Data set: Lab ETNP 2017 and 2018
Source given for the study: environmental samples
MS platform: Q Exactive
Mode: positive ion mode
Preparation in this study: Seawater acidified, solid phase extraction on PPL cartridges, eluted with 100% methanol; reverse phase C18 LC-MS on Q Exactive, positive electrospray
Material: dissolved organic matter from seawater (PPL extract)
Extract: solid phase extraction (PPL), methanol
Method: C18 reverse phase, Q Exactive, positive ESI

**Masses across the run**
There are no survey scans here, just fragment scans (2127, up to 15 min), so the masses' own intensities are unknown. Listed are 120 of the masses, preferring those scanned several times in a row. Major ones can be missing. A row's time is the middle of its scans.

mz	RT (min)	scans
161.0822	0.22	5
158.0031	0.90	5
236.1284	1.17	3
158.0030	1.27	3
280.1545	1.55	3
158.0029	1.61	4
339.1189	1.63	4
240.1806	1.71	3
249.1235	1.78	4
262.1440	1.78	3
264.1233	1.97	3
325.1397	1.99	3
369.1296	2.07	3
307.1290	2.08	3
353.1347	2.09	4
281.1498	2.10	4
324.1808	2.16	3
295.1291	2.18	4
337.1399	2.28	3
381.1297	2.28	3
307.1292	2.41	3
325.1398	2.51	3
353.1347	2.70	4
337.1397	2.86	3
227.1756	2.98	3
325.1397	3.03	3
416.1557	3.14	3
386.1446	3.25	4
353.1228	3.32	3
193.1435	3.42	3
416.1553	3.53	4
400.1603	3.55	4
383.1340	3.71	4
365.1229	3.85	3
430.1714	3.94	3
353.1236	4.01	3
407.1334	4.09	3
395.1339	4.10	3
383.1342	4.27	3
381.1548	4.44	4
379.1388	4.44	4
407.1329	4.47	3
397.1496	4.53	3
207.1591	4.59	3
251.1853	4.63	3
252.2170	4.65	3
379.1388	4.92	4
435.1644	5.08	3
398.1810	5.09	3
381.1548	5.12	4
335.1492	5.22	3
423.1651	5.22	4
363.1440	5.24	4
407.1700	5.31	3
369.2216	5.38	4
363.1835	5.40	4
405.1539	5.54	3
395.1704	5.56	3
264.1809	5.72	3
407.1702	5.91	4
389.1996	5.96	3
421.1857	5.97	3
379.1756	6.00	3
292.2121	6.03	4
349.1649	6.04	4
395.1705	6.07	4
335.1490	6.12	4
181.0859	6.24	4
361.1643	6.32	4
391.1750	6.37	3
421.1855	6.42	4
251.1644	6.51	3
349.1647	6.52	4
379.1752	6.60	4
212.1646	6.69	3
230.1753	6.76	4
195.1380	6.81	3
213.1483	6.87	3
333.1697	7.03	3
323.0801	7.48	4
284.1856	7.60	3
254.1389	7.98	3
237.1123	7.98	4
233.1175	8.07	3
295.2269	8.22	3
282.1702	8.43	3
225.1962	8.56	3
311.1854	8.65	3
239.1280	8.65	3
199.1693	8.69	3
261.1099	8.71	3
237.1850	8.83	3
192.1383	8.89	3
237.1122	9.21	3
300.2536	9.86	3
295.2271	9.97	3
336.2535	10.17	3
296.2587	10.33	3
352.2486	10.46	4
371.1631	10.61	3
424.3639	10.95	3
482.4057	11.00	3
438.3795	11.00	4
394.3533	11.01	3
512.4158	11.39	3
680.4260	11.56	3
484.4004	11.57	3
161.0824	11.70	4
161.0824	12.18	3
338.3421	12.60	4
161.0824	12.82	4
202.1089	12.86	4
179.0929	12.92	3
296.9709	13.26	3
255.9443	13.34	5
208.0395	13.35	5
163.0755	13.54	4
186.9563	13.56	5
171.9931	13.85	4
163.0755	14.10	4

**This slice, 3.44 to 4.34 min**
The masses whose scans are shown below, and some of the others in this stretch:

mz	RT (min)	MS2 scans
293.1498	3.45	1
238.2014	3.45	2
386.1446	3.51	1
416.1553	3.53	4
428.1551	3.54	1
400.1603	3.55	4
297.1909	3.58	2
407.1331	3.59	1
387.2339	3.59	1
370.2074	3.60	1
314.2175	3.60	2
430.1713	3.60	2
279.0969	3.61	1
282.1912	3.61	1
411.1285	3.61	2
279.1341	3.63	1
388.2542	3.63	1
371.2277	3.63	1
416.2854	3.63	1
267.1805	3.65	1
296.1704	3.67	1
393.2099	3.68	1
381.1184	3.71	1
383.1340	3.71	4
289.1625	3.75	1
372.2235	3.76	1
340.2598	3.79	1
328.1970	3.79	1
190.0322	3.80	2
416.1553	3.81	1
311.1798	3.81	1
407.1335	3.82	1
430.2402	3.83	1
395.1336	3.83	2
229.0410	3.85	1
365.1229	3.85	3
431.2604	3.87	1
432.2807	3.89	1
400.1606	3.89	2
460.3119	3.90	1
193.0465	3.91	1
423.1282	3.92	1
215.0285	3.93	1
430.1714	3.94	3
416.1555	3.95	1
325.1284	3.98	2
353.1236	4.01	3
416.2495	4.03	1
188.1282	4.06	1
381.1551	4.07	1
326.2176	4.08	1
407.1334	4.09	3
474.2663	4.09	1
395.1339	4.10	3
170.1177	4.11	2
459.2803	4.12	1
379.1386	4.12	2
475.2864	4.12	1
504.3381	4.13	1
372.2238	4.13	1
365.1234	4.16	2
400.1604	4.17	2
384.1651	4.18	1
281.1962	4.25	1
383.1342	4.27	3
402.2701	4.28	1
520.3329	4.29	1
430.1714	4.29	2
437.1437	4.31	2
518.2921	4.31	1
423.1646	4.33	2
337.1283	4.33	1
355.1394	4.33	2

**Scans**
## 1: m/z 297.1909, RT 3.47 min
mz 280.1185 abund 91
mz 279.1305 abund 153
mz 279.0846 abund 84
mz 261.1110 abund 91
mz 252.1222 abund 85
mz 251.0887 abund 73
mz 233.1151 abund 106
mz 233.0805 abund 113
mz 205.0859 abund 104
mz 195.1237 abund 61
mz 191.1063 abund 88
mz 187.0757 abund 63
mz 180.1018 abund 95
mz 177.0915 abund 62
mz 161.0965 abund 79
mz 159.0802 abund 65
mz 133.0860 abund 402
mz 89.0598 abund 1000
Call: Ion C13H29O7+, likely [M+H]+ of C13H28O7; structure open.
Assigned peaks:
89.0598 C4H9O2+
133.0860 C6H13O3+ (loss of C7H16O4)
159.0802 C11H11O+
161.0965 C11H13O+
195.1237 C8H19O5+ (loss of C5H10O2)

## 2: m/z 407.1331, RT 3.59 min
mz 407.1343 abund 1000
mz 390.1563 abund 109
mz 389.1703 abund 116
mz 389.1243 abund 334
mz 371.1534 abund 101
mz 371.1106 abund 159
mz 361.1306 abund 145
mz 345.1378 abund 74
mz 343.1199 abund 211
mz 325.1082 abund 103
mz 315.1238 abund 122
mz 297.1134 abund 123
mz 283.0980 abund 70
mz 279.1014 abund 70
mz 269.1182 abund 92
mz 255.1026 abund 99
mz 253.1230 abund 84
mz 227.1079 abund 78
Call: Likely calcium adduct ion: CaC18H27N2O4S+.

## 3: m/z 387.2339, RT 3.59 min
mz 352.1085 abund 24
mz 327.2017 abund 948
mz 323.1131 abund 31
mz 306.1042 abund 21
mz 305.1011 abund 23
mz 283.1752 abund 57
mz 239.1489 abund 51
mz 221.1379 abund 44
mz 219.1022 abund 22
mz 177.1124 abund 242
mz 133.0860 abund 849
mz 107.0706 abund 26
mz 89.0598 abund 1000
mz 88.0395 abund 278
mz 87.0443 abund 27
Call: Ion C15H35N2O9+, likely [M+NH4]+ of C15H31NO9; structure open.
Assigned peaks:
88.0395 C3H6NO2+
89.0598 C4H9O2+
133.0860 C6H13O3+
177.1124 C8H17O4+
221.1379 C10H21O5+ (loss of C5H14N2O4)
239.1489 C10H23O6+ (loss of C5H12N2O3)
283.1752 C12H27O7+ (loss of C3H8N2O2)
327.2017 C14H31O8+ (loss of CH4N2O)
Possible structures for C15H31NO9 [M+NH4]+ (probability):
NC(=O)OCCOCCOCCOCCOCCOCCOCCO (in silico): 20%
not listed: 80%

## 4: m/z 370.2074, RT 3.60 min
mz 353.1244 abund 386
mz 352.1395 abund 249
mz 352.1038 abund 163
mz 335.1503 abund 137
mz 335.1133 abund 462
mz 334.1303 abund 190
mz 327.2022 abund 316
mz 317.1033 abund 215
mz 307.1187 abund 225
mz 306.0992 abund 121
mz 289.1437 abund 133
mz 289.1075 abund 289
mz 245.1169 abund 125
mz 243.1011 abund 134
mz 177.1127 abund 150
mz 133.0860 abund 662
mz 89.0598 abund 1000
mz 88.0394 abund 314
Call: Ion C15H32NO9+, likely [M+H]+ of C15H31NO9; structure open.

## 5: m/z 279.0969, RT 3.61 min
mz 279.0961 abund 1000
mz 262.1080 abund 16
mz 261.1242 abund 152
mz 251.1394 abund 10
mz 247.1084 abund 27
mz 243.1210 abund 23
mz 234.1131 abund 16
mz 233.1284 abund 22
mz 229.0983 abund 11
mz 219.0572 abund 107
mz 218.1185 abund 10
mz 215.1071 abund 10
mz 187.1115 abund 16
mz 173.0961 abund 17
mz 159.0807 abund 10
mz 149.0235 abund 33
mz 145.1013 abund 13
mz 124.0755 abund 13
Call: Likely calcium adduct ion: CaC13H21NOS+.

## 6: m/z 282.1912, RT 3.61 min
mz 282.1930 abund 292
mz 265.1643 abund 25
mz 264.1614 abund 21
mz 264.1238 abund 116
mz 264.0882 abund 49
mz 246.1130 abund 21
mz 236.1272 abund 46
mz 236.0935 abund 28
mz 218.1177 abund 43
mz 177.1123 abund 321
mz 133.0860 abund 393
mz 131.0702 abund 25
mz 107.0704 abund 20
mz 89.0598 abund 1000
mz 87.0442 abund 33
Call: Likely 18-Crown-6, C1COCCOCCOCCOCCOCCO1 (C12H24O6, [M+NH4]+).
Assigned peaks:
89.0598 C4H9O2+ (loss of C8H19NO4)
133.0860 C6H13O3+ (loss of C6H15NO3)
177.1123 C8H17O4+ (loss of C4H11NO2)
282.1930 C12H28NO6+ (precursor)
Possible structures for C12H24O6 [M+NH4]+ (probability):
18-Crown-6, C1COCCOCCOCCOCCOCCO1: 77%
not listed: 23%

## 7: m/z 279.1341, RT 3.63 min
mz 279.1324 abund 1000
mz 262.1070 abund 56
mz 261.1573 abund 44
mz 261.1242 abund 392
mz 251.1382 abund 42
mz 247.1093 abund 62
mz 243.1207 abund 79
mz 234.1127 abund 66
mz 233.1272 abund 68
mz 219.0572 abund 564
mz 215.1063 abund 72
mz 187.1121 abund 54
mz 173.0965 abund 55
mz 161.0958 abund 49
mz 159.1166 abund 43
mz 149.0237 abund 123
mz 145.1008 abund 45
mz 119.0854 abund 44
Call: Ion formula C14H19N2O4+; adduct and structure open. A better scan would help confirm this.

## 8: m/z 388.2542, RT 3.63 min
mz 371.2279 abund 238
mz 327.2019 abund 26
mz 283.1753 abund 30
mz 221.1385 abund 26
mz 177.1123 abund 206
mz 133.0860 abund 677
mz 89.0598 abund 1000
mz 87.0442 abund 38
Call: C16H34O9, seen as [M+NH4]+; assigned to Octaethylene glycol, OCCOCCOCCOCCOCCOCCOCCOCCO. Class: Organooxygen compounds.
Assigned peaks:
89.0598 C4H9O2+ from *CCOCCO
133.0860 C6H13O3+ from *CCOCCOCCO
177.1123 C8H17O4+ from *CCOCCOCCOCCO
371.2279 C16H35O9+ (loss of NH3)
Possible structures for C16H34O9 [M+NH4]+ (probability):
Octaethylene glycol, OCCOCCOCCOCCOCCOCCOCCOCCO: 91%
not listed: 9%

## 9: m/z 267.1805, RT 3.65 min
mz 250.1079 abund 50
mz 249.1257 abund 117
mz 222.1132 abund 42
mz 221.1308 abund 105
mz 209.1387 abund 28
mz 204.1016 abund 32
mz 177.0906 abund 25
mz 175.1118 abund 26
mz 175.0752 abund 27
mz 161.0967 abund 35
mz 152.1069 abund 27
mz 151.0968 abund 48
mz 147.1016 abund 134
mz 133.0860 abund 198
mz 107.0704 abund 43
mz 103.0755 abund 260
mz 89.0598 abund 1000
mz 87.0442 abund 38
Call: Ion C12H27O6+, likely [M+H]+ of C12H26O6; structure open. Class: Organooxygen compounds.
Assigned peaks:
89.0598 C4H9O2+ (loss of C8H18O4)
103.0755 C5H11O2+ (loss of C7H16O4)
107.0704 C4H11O3+ (loss of C8H16O3)
133.0860 C6H13O3+ (loss of C6H14O3)
147.1016 C7H15O3+ (loss of C5H12O3)
151.0968 C6H15O4+ (loss of C6H12O2)
Possible structures for C12H26O6 [M+H]+ (probability):
CC(CO)OCC(C)OCCOCCOCCO (in silico): 8%
CC(CO)OC(C)COCCOCCOCCO (in silico): 4%
CC(O)COC(C)COCCOCCOCCO (in silico): 3%
not listed: 85%

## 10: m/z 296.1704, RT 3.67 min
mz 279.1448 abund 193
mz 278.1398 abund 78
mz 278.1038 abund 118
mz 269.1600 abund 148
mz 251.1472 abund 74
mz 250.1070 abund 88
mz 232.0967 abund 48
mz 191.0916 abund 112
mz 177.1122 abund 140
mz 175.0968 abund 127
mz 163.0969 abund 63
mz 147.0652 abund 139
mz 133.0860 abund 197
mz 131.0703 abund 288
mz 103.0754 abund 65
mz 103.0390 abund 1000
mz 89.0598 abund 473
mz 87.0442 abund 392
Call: Tentatively 1,4,7,10,13,16-hexaoxacyclooctadecan-2-one, O=C1COCCOCCOCCOCCOCCO1 (C12H22O7, [M+NH4]+).
Assigned peaks:
87.0442 C4H7O2+
89.0598 C4H9O2+
103.0390 C4H7O3+ (loss of C8H19NO4)
103.0754 C5H11O2+ (loss of C7H15NO5)
131.0703 C6H11O3+ (loss of C6H15NO4)
133.0860 C6H13O3+ (loss of C6H13NO4)
147.0652 C6H11O4+ (loss of C6H15NO3)
163.0969 C7H15O4+ (loss of C5H11NO3)
175.0968 C8H15O4+ (loss of C4H11NO3)
177.1122 C8H17O4+ (loss of C4H9NO3)
191.0916 C8H15O5+ (loss of C4H11NO2)
269.1600 C11H25O7+ (loss of HCN)
279.1448 C12H23O7+ (loss of NH3)
Possible structures for C12H22O7 [M+NH4]+ (probability):
1,4,7,10,13,16-hexaoxacyclooctadecan-2-one, O=C1COCCOCCOCCOCCOCCO1: 65%
not listed: 35%

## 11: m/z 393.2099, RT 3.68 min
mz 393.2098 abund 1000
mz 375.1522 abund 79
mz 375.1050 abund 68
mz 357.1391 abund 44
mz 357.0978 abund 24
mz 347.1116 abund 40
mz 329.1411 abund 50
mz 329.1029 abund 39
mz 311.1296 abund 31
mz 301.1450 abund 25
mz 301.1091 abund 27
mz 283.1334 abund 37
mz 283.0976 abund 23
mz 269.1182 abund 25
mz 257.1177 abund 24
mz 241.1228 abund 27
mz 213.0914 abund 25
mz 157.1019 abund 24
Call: Comes out with scan 8, and the two masses fit one molecule, C16H34O9, as [M+NH4]+ there and [M+Na]+ here. That would make the ion C16H34NaO9+.

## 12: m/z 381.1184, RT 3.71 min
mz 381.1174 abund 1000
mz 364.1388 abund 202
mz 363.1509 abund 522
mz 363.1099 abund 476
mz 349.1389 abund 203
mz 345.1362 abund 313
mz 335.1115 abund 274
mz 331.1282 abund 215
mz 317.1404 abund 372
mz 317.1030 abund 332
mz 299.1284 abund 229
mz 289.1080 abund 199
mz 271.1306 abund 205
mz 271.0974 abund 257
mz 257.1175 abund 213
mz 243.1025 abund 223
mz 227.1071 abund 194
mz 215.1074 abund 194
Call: Ion formula probably C18H21O9+.
Assigned peaks:
215.1074 C14H15O2+ (loss of C4H6O7)
227.1071 C15H15O2+ (loss of C3H6O7)
243.1025 C15H15O3+ (loss of C3H6O6)
257.1175 C16H17O3+ (loss of C2H4O6)
271.0974 C16H15O4+ (loss of C2H6O5)
289.1080 C16H17O5+ (loss of C2H4O4)
317.1030 C17H17O6+ (loss of CH2O2 + H2O)
381.1174 C18H21O9+ (precursor)

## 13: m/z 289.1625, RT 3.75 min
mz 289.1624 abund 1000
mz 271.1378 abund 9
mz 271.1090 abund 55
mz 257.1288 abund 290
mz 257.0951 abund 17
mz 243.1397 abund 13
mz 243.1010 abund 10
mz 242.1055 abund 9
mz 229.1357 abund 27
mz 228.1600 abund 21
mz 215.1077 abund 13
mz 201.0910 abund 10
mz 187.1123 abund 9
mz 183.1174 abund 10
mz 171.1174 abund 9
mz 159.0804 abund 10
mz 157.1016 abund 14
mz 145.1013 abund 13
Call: Ion formula probably C12H26NaO6+. Another ion of the same compound would help confirm this.

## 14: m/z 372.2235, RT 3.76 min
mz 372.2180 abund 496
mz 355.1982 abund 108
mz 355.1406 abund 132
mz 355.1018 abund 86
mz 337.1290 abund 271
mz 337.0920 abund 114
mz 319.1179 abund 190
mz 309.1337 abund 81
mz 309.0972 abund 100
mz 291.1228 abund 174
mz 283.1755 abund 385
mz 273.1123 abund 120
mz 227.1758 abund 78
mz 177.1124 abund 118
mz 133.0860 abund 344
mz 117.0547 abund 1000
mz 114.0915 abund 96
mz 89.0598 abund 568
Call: [M+NH4]+ of C15H30O9; a weak lead is COC(=O)COCCOCCOCCOCCOCCOCCO or something close to it.
Assigned peaks:
89.0598 C4H9O2+
117.0547 C5H9O3+
133.0860 C6H13O3+
177.1124 C8H17O4+ (loss of C7H17NO5)
283.1755 C12H27O7+ (loss of C3H7NO2)
Possible structures for C15H30O9 [M+NH4]+ (probability):
COC(=O)COCCOCCOCCOCCOCCOCCO: 16%
O=C(O)CCOCCOCCOCCOCCOCCOCCO: 4%
not listed: 80%

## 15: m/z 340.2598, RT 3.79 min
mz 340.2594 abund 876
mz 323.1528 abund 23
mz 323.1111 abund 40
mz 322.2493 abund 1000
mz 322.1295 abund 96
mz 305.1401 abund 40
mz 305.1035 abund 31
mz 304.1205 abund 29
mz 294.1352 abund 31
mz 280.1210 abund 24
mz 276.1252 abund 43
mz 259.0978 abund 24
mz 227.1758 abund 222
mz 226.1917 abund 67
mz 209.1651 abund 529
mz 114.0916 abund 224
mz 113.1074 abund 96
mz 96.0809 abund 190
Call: Tentatively O=C1CCCCCNC(=O)CCCCCNC(=O)CCCCCN1 (C18H33N3O3, [M+H]+).
Assigned peaks:
96.0809 C6H10N+
113.1074 C6H13N2+
114.0916 C6H12NO+
209.1651 C12H21N2O+ (loss of C6H13NO2)
226.1917 C12H24N3O+ (loss of C6H10O2)
227.1758 C12H23N2O2+ (loss of C6H11NO)
322.2493 C18H32N3O2+ (loss of H2O)
340.2594 C18H34N3O3+ (precursor)
Possible structures (probability):
O=C1CCCCCNC(=O)CCCCCNC(=O)CCCCCN1 as [M+H]+: 69%
6-[6-(6-aminohexanoylamino)hexanoylamino]hexanoic acid, NCCCCCC(=O)NCCCCCC(=O)NCCCCCC(=O)O as [M+H-H2O]+: 3%
not listed: 28%

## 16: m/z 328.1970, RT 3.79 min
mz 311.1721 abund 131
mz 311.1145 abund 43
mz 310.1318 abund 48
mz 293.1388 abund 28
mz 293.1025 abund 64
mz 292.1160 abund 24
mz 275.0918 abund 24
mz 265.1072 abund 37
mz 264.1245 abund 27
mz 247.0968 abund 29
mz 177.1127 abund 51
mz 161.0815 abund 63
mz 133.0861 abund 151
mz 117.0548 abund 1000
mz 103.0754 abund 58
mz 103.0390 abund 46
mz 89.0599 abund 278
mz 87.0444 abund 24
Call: [M+NH4]+ of C13H26O8; a weak lead is COC(=O)COCCOCCOCCOCCOCCO or something close to it.
Assigned peaks:
89.0599 C4H9O2+
103.0390 C4H7O3+
103.0754 C5H11O2+
117.0548 C5H9O3+
133.0861 C6H13O3+ (loss of C7H17NO5)
161.0815 C7H13O4+
177.1127 C8H17O4+ (loss of C5H13NO4)
Possible structures for C13H26O8 [M+NH4]+ (probability):
COC(=O)COCCOCCOCCOCCOCCO: 24%
not listed: 76%

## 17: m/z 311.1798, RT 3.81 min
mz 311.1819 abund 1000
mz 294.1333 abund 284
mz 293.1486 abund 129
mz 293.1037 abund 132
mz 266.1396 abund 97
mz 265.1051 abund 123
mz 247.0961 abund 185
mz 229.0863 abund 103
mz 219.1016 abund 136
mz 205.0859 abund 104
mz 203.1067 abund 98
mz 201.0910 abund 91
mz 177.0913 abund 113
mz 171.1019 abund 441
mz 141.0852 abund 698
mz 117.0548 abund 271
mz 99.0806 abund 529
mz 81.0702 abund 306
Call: Low-mass fragments fit 117.0548 C5H9O3+, 99.0806 C6H11O+, 81.0702 C6H9+. Formula: undetermined. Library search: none.

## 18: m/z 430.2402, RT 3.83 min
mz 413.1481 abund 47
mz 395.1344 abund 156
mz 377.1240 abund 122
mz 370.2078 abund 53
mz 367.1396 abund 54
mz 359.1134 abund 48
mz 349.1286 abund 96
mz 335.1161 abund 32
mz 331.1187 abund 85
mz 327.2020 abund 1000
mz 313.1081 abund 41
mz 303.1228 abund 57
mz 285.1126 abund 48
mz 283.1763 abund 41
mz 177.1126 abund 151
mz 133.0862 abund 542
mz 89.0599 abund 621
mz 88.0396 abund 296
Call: Low-mass fragments fit 133.0862 C6H13O3+, 89.0599 C4H9O2+, 88.0396 C3H6NO2+. Formula: undetermined. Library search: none.

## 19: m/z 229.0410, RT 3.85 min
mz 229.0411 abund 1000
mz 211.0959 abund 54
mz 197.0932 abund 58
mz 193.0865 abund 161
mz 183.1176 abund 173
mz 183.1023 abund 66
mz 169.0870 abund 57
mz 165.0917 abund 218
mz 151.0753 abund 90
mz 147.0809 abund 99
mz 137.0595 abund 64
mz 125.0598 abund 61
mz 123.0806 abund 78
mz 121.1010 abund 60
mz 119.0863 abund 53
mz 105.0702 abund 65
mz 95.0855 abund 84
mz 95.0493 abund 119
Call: Ion formula C10H10N2NaOS+; adduct and structure open. Another ion of the same compound would help confirm this.

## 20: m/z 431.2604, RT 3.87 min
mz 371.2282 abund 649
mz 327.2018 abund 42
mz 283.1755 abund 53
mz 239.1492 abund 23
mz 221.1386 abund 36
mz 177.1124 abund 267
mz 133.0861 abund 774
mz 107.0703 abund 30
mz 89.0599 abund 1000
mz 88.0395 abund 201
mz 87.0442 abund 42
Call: Ion C17H39N2O10+, likely [M+NH4]+ of C17H35NO10; structure open.
Assigned peaks:
87.0442 C4H7O2+
88.0395 C3H6NO2+
89.0599 C4H9O2+
133.0861 C6H13O3+
177.1124 C8H17O4+
283.1755 C12H27O7+ (loss of C5H12N2O3)
327.2018 C14H31O8+ (loss of C3H8N2O2)
371.2282 C16H35O9+ (loss of CH4N2O)
Possible structures for C17H35NO10 [M+NH4]+ (probability):
NC(=O)OCCOCCOCCOCCOCCOCCOCCOCCO (in silico): 22%
not listed: 78%

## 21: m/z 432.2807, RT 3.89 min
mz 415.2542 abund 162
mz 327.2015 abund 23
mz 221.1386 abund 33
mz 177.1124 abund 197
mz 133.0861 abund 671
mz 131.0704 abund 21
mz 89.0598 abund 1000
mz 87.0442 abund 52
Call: Likely Nonaethylene glycol, OCCOCCOCCOCCOCCOCCOCCOCCOCCO (C18H38O10, [M+NH4]+).
Assigned peaks:
87.0442 C4H7O2+
89.0598 C4H9O2+ from *CCOCCO
133.0861 C6H13O3+ from *CCOCCOCCO
177.1124 C8H17O4+ from *CCOCCOCCOCCO
415.2542 C18H39O10+ (loss of NH3)
Possible structures for C18H38O10 [M+NH4]+ (probability):
Nonaethylene glycol, OCCOCCOCCOCCOCCOCCOCCOCCOCCO: 88%
not listed: 12%

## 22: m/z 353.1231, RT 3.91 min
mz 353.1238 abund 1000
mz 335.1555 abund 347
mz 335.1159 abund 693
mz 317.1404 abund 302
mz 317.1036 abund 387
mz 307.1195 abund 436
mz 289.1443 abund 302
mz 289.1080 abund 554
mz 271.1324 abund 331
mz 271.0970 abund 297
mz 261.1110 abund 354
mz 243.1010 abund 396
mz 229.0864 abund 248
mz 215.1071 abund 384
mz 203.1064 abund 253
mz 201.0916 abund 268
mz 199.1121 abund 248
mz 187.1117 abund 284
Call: Ion formula probably C17H21O8+.
Assigned peaks:
187.1117 C13H15O+ (loss of C4H6O7)
199.1121 C14H15O+ (loss of C3H6O7)
201.0916 C13H13O2+ (loss of C4H8O6)
203.1064 C13H15O2+ (loss of C4H6O6)
215.1071 C14H15O2+ (loss of C3H6O6)
229.0864 C14H13O3+ (loss of C3H8O5)
243.1010 C15H15O3+ (loss of C2H6O5)
271.0970 C16H15O4+
289.1080 C16H17O5+ (loss of CH2O2 + H2O)
353.1238 C17H21O8+ (precursor)

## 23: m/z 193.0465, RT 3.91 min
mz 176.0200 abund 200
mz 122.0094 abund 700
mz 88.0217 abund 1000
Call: Tentatively (3-amino-3-oxopropyl) N,N-dimethylcarbamodithioate, CN(C)C(=S)SCCC(N)=O (C6H12N2OS2, [M+H]+). Class: Carboxylic acids and derivatives.
Assigned peaks:
88.0217 C3H6NS+ (loss of C3H7NOS)
122.0094 C3H8NS2+ (loss of C3H5NO)
176.0200 C6H10NOS2+ (loss of NH3)
Possible structures for C6H12N2OS2 [M+H]+ (probability):
(3-amino-3-oxopropyl) N,N-dimethylcarbamodithioate, CN(C)C(=S)SCCC(N)=O: 59%
not listed: 41%

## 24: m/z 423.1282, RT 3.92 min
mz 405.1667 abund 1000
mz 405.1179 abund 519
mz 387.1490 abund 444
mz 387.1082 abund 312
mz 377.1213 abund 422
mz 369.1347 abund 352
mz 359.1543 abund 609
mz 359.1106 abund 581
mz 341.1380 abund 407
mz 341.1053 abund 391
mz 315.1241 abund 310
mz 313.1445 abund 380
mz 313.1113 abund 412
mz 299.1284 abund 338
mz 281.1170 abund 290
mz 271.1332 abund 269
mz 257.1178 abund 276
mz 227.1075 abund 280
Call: Neutral losses: H2O to 405.1179, 2 H2O to 387.1082. Formula: undetermined. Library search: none.

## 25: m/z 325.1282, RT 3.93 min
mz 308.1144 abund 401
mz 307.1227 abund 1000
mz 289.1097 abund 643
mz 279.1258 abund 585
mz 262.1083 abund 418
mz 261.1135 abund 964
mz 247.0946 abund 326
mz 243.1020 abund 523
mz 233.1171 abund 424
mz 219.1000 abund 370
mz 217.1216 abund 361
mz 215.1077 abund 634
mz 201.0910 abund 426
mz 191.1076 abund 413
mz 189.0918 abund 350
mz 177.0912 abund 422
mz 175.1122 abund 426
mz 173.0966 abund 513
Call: Neutral losses: CH2O2 + H2O to 261.1135. Formula: undetermined. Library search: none.

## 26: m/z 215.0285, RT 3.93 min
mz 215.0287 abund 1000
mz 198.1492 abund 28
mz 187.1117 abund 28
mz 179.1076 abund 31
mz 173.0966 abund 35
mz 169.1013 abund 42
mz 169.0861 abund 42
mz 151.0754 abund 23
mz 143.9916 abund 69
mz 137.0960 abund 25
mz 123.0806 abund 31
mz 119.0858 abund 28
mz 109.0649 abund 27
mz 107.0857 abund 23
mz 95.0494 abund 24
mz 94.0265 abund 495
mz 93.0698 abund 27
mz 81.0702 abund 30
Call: Elutes with scan 23, and together they fit one molecule, C6H12N2OS2, as [M+H]+ there and [M+Na]+ here. Tentatively (3-amino-3-oxopropyl) N,N-dimethylcarbamodithioate, CN(C)C(=S)SCCC(N)=O (C6H12N2OS2, [M+Na]+). Another ion of the same compound would help confirm this.
Assigned peaks:
81.0702 C6H9+ (loss of H3N2NaOS2)
94.0265 C3H5NNaO+ (loss of C3H7NS2)
95.0494 C6H7O+
143.9916 C3H7NNaS2+ (loss of C3H5NO)
215.0287 C6H12N2NaOS2+ (precursor)

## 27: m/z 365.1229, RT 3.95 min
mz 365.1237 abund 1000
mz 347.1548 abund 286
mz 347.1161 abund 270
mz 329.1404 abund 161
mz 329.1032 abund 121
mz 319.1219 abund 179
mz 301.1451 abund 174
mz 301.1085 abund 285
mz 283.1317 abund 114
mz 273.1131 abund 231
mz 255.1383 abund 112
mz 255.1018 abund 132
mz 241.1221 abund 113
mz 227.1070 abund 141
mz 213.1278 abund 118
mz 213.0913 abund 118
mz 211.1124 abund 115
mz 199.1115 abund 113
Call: Ion formula probably C18H21O8+.
Assigned peaks:
199.1115 C14H15O+ (loss of C4H6O7)
211.1124 C15H15O+ (loss of C3H6O7)
213.0913 C14H13O2+ (loss of C4H8O6)
213.1278 C15H17O+ (loss of C3H4O7)
227.1070 C15H15O2+ (loss of C3H6O6)
241.1221 C16H17O2+ (loss of C2H4O6)
255.1018 C16H15O3+ (loss of C2H6O5)
273.1131 C16H17O4+ (loss of C2H4O4)
301.1085 C17H17O5+ (loss of CH2O2 + H2O)
329.1032 C18H17O6+ (loss of 2 H2O)
365.1237 C18H21O8+ (precursor)

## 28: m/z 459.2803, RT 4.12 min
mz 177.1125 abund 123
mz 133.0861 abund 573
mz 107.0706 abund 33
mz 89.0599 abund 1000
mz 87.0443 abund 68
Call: Ion formula C20H43O11+; adduct and structure open.
Assigned peaks:
87.0443 C4H7O2+
89.0599 C4H9O2+
133.0861 C6H13O3+
177.1125 C8H17O4+

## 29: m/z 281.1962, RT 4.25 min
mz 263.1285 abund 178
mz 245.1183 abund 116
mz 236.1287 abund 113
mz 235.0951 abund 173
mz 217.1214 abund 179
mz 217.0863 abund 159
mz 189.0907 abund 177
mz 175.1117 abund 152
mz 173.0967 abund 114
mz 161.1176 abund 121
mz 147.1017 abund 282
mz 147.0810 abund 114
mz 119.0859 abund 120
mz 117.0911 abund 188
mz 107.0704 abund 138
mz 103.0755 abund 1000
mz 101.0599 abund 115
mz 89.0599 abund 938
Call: Ion C13H29O6+, likely [M+H]+ of C13H28O6; structure open.
Assigned peaks:
89.0599 C4H9O2+ (loss of C9H20O4)
101.0599 C5H9O2+
103.0755 C5H11O2+ (loss of C8H18O4)
107.0704 C4H11O3+ (loss of C9H18O3)
117.0911 C6H13O2+ (loss of C7H16O4)
119.0859 C9H11+
147.0810 C10H11O+
147.1017 C7H15O3+ (loss of C6H14O3)
161.1176 C8H17O3+ (loss of C5H12O3)

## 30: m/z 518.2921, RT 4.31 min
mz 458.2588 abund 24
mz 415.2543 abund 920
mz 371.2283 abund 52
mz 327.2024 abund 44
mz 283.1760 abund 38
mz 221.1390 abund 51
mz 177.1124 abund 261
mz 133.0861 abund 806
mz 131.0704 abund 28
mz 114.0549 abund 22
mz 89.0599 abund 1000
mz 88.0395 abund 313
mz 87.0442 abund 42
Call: Low-mass fragments fit 133.0861 C6H13O3+, 89.0599 C4H9O2+, 88.0395 C3H6NO2+. Formula: undetermined. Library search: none.

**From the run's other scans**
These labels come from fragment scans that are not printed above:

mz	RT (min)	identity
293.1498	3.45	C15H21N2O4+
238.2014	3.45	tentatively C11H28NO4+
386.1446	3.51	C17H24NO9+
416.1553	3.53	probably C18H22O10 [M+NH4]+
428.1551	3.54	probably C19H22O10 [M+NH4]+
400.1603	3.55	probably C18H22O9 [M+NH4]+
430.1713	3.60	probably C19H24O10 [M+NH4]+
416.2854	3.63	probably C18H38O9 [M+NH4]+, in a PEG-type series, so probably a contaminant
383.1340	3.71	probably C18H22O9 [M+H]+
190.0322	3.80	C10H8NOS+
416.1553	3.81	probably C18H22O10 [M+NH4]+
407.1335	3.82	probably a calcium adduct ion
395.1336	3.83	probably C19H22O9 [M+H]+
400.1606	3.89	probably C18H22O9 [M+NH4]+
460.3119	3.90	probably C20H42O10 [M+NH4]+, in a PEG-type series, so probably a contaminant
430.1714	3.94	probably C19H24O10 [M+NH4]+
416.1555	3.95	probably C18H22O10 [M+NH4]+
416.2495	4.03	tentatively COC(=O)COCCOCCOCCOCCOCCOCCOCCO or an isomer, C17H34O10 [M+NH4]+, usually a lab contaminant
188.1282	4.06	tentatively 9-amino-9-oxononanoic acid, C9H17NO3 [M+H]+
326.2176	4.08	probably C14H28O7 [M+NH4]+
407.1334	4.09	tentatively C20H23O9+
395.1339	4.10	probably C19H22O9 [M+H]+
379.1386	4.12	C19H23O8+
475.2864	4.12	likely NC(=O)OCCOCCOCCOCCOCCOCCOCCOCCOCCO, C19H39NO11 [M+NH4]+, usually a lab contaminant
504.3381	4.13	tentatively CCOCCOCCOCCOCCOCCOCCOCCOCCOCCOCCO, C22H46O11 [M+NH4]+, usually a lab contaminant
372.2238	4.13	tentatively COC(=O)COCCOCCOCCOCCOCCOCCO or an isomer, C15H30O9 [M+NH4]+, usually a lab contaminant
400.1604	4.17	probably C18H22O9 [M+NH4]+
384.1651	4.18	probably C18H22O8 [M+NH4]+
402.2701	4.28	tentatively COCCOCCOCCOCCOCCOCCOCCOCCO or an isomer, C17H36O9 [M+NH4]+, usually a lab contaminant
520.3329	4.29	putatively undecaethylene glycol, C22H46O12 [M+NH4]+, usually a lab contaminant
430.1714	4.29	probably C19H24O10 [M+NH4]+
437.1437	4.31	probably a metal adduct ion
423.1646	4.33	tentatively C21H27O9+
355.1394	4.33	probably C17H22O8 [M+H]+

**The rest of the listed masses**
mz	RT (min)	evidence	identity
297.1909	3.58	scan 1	probably C13H28O7 [M+H]+
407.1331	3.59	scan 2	probably a calcium adduct ion
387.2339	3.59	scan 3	probably C15H31NO9 [M+NH4]+
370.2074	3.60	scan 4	probably C15H31NO9 [M+H]+
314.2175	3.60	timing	probably [M+NH4]+ of the molecule that gives 297.1909 (C13H28O7)
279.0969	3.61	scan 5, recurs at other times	probably a calcium adduct ion (perhaps background, or a peak's tail)
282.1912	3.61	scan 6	likely 18-Crown-6, C12H24O6 [M+NH4]+, usually a lab contaminant
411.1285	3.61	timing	probably [M+H]+ of the molecule that gives 428.1551 (C19H22O10)
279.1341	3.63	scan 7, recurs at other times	probably C14H19N2O4+ (perhaps background, or a peak's tail)
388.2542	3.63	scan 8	Octaethylene glycol, C16H34O9 [M+NH4]+, usually a lab contaminant
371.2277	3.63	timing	probably [M+H]+ of the molecule that gives 388.2542 (Octaethylene glycol), usually a lab contaminant
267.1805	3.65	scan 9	probably C12H26O6 [M+H]+
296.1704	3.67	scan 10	tentatively 1,4,7,10,13,16-hexaoxacyclooctadecan-2-one, C12H22O7 [M+NH4]+, usually a lab contaminant
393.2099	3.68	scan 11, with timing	probably [M+Na]+ of the molecule that gives 388.2542 (Octaethylene glycol), usually a lab contaminant
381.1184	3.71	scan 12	tentatively C18H21O9+
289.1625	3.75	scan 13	tentatively C12H26NaO6+
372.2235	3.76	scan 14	tentatively COC(=O)COCCOCCOCCOCCOCCOCCO or an isomer, C15H30O9 [M+NH4]+, usually a lab contaminant
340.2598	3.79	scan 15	tentatively O=C1CCCCCNC(=O)CCCCCNC(=O)CCCCCN1, C18H33N3O3 [M+H]+, usually a lab contaminant
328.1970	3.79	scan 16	tentatively COC(=O)COCCOCCOCCOCCOCCO or an isomer, C13H26O8 [M+NH4]+, usually a lab contaminant
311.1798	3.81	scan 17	unknown
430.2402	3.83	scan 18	unknown
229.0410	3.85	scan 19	probably C10H10N2NaOS+
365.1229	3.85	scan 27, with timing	probably [M+H-H2O]+ of the molecule that gives 400.1606 (C18H22O9)
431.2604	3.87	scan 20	probably C17H35NO10 [M+NH4]+
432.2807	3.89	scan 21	likely Nonaethylene glycol, C18H38O10 [M+NH4]+, usually a lab contaminant
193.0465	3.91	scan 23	tentatively (3-amino-3-oxopropyl) N,N-dimethylcarbamodithioate, C6H12N2OS2 [M+H]+, usually a lab contaminant
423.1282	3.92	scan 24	unknown
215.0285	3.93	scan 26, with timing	probably [M+Na]+ of the molecule that gives 193.0465 (C6H12N2OS2), usually a lab contaminant
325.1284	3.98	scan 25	unknown
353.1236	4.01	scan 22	tentatively C17H21O8+
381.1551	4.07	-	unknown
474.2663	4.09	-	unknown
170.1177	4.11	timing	probably [M+H-H2O]+ of the molecule that gives 188.1282 (tentatively 9-amino-9-oxononanoic acid)
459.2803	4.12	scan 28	C20H43O11+, in a PEG-type series, so probably a contaminant
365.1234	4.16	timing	probably [M+H-H2O]+ of the molecule that gives 400.1604 (C18H22O9)
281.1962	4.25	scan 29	probably C13H28O6 [M+H]+
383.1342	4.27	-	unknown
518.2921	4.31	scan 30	unknown
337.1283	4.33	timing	probably [M+H-H2O]+ of the molecule that gives 355.1394 (C17H22O8)

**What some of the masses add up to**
- At 3.54 min, 2 masses probably come from one molecule, C19H22O10: 428.1551 [M+NH4]+ and 411.1285 [M+H]+.
- At 3.58 min, 2 masses probably come from one molecule, C13H28O7: 297.1909 [M+H]+ and 314.2175 [M+NH4]+.
- At 3.63 min, 3 masses probably come from one molecule, Octaethylene glycol (C16H34O9), usually a lab contaminant: 388.2542 [M+NH4]+, 371.2277 [M+H]+ and 393.2099 [M+Na]+.
- At 3.89 min, 2 masses probably come from one molecule, C18H22O9: 400.1606 [M+NH4]+ and 365.1229 [M+H-H2O]+.
- At 3.91 min, 2 masses probably come from one molecule, tentatively (3-amino-3-oxopropyl) N,N-dimethylcarbamodithioate (C6H12N2OS2), usually a lab contaminant: 193.0465 [M+H]+ and 215.0285 [M+Na]+.
- At 4.06 min, 2 masses probably come from one molecule, tentatively 9-amino-9-oxononanoic acid (C9H17NO3): 188.1282 [M+H]+ and 170.1177 [M+H-H2O]+.
- At 4.17 min, 2 masses probably come from one molecule, C18H22O9: 400.1604 [M+NH4]+ and 365.1234 [M+H-H2O]+.
- At 4.33 min, 2 masses probably come from one molecule, C17H22O8: 355.1394 [M+H]+ and 337.1283 [M+H-H2O]+.